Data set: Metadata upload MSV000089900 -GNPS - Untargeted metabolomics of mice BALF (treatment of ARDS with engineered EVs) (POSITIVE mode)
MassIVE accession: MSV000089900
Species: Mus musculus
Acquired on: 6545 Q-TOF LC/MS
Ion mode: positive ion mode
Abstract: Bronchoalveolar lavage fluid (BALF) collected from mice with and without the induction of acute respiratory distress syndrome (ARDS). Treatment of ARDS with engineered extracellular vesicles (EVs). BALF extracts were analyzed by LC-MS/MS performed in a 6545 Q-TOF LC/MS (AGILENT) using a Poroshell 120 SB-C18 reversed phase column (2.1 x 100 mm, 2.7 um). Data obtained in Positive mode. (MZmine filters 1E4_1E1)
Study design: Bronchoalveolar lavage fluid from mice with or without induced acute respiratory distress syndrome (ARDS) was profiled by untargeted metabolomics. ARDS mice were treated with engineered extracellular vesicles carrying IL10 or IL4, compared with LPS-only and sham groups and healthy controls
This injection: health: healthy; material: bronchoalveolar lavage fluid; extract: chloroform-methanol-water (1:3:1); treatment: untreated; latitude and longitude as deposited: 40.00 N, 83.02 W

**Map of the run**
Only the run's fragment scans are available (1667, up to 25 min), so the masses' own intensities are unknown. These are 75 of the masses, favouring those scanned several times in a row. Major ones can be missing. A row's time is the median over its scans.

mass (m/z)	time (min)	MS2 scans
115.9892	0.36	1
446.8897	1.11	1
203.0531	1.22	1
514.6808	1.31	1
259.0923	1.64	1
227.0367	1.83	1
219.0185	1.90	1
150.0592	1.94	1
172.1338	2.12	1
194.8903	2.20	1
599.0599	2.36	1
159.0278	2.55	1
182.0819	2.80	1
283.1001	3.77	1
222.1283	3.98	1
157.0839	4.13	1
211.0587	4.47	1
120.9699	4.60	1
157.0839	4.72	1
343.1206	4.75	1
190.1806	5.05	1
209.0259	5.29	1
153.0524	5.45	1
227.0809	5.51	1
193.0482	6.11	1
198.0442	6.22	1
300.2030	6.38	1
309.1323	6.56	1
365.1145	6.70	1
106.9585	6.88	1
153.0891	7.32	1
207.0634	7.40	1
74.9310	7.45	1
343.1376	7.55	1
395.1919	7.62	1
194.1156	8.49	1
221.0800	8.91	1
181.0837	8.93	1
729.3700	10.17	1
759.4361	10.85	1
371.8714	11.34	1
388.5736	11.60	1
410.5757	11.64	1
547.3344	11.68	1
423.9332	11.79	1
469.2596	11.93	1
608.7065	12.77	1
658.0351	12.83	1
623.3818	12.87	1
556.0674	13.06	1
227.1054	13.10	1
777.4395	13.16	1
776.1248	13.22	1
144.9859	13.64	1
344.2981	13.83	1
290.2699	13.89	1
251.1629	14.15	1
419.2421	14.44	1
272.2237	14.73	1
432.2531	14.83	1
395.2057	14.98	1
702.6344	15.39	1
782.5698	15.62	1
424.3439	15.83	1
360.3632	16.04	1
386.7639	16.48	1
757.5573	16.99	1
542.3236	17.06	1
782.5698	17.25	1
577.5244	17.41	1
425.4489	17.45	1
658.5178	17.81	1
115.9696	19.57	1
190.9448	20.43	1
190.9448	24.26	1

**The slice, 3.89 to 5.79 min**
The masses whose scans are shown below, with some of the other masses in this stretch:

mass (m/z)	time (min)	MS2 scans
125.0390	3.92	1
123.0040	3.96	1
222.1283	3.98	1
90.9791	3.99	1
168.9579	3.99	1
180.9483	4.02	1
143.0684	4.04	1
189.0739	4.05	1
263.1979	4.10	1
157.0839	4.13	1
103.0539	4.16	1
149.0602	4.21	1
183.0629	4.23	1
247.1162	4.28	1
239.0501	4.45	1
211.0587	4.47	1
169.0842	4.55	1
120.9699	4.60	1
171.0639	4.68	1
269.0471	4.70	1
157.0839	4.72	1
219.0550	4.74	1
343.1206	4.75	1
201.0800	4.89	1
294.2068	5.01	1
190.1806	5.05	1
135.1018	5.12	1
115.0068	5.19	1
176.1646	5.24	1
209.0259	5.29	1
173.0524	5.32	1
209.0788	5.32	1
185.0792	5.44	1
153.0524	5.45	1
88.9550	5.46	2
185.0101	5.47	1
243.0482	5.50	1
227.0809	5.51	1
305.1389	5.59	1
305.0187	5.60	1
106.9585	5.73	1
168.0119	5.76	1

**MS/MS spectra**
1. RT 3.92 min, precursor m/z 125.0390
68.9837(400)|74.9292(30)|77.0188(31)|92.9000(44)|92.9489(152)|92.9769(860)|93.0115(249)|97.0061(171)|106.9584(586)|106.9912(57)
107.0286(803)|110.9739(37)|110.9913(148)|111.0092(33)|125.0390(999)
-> Probably not a sample metabolite as such: aluminium adduct ion, AlC2H10O4+. Confidence 0.79.

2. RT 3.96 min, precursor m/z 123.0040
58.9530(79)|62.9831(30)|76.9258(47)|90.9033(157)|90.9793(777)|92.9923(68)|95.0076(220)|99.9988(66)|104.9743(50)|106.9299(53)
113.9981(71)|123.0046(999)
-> Likely inorganic or metal-containing ion. Confidence 0.80.

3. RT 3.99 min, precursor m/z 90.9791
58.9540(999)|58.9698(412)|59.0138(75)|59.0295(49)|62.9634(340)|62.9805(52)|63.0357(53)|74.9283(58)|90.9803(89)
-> Likely inorganic or metal-containing ion. Confidence 0.80.

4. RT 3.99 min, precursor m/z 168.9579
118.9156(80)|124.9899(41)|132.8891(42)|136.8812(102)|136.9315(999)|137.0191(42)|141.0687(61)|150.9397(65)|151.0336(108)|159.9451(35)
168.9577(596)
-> Likely inorganic or metal-containing ion. Confidence 0.80.

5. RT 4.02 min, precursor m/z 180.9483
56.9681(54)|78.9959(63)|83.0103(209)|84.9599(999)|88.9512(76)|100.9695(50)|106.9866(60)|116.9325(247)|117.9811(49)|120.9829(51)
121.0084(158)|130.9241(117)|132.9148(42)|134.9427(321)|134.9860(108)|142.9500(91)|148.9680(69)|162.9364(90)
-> Likely inorganic or metal-containing ion. Confidence 0.80.

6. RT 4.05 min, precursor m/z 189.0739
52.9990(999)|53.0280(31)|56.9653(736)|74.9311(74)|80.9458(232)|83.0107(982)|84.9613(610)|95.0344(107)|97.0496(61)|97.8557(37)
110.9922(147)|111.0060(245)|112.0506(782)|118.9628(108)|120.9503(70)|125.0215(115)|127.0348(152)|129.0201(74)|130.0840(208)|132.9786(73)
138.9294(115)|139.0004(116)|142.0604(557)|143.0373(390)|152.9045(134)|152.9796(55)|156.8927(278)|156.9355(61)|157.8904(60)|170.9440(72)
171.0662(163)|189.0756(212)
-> Candidate ion formulas, none certain: C6H14NaO5+, score 0.23.

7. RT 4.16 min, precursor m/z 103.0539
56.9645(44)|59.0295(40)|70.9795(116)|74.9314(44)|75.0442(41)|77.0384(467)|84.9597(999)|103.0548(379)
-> The ion is C8H7+. May be an in-source fragment. Some main peaks are unassigned, so the spectrum may be mixed.

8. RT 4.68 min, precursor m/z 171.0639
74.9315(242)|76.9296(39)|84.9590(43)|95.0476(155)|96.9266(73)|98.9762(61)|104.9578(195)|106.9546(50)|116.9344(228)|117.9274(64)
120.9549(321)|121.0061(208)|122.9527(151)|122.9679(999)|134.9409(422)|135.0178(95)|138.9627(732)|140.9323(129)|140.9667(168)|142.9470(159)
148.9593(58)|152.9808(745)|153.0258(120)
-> Likely inorganic or metal-containing ion. Confidence 0.80.

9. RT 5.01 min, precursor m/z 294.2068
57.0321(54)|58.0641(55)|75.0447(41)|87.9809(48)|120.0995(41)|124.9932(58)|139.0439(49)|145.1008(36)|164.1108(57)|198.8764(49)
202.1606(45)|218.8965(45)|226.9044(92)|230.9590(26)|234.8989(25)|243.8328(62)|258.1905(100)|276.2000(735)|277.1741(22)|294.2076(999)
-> Ion formula probably C17H28NO3+.

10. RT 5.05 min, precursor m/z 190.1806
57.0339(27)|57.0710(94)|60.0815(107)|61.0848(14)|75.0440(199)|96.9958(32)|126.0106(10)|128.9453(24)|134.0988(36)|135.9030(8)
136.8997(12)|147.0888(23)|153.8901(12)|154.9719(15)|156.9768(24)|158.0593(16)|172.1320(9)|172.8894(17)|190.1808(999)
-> The ion is C10H24NO2+. Confidence 0.96.
Peaks:
  190.1808 C10H24NO2+ precursor
  75.0440 C3H7O2+
  60.0815 C3H10N+
  57.0710 C4H9+
  57.0339 C3H5O+

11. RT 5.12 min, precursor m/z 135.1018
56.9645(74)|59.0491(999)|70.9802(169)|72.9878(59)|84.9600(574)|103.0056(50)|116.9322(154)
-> Ion formula probably C6H15O3+. This spectrum alone may not be enough to confirm it. Confidence 0.68.
Possible structures for C6H14O3 [M+H]+ (probability):
  23% 2-(2-Ethoxyethoxy)ethanol, CCOCCOCCO
  77% something else
Peaks:
  59.0491 C3H7O+

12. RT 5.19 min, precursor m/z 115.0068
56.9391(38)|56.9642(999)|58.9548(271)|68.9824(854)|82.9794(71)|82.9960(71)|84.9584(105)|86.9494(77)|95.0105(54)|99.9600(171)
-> Likely inorganic or metal-containing ion. Confidence 0.80.

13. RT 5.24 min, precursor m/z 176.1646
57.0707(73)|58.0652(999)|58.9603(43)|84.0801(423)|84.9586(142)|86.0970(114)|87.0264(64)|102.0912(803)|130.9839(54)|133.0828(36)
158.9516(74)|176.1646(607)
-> Ion C9H22NO2+, likely [M+H]+ of C9H21NO2; structure open. Confidence 0.93.
Peaks:
  176.1646 C9H22NO2+ precursor
  102.0912 C5H12NO+
  86.0970 C5H12N+
  84.0801 C5H10N+
  58.0652 C3H8N+
  57.0707 C4H9+

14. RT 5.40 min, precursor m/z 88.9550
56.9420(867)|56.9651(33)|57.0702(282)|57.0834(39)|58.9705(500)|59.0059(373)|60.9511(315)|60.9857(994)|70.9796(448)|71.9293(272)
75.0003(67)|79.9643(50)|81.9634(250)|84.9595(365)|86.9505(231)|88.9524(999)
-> Likely inorganic or metal-containing ion. Confidence 0.80.

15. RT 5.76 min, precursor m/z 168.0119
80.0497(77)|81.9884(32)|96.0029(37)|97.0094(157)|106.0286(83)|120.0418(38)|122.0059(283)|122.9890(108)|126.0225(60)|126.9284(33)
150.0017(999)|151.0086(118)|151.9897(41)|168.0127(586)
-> Ion C7H6NO2S+, likely [M+H]+ of C7H5NO2S; structure open. Confidence 0.84.
Peaks:
  168.0127 C7H6NO2S+ precursor
  151.0086 C7H5NOS+•
  150.0017 C7H4NOS+
  122.0059 C6H4NS+
  106.0286 C6H4NO+
  80.0497 C5H6N+

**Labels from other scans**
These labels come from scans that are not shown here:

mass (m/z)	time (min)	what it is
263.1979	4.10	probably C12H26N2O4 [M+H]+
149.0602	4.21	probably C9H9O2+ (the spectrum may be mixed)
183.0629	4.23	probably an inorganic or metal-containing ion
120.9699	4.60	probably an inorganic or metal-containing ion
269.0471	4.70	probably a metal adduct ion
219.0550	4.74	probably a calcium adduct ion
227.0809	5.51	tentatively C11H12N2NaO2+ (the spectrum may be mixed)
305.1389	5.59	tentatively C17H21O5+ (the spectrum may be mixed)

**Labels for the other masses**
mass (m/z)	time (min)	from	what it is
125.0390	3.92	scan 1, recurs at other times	probably an aluminium adduct ion (perhaps background, or a peak's tail)
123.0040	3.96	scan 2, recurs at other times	probably an inorganic or metal-containing ion (perhaps background, or a peak's tail)
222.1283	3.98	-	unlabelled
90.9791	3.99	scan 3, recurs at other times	probably an inorganic or metal-containing ion (perhaps background, or a peak's tail)
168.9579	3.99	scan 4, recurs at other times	probably an inorganic or metal-containing ion (perhaps background, or a peak's tail)
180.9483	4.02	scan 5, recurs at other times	probably an inorganic or metal-containing ion (perhaps background, or a peak's tail)
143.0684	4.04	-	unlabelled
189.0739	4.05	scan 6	unlabelled
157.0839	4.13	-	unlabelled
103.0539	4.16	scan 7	probably C8H7+ (the spectrum may be mixed)
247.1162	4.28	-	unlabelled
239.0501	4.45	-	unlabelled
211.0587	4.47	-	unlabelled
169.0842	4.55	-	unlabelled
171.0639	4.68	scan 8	probably an inorganic or metal-containing ion
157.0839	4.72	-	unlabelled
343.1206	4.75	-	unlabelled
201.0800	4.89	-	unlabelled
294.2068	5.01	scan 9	tentatively C17H28NO3+
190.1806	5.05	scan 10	C10H24NO2+
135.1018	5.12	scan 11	tentatively C6H15O3+
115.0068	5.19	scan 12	probably an inorganic or metal-containing ion
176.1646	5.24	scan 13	probably C9H21NO2 [M+H]+
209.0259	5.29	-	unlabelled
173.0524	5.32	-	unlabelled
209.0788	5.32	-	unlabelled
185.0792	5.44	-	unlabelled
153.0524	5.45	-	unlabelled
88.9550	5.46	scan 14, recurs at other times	probably an inorganic or metal-containing ion (perhaps background, or a peak's tail)
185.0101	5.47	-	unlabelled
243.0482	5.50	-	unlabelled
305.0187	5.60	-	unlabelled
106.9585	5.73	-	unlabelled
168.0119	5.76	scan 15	probably C7H5NO2S [M+H]+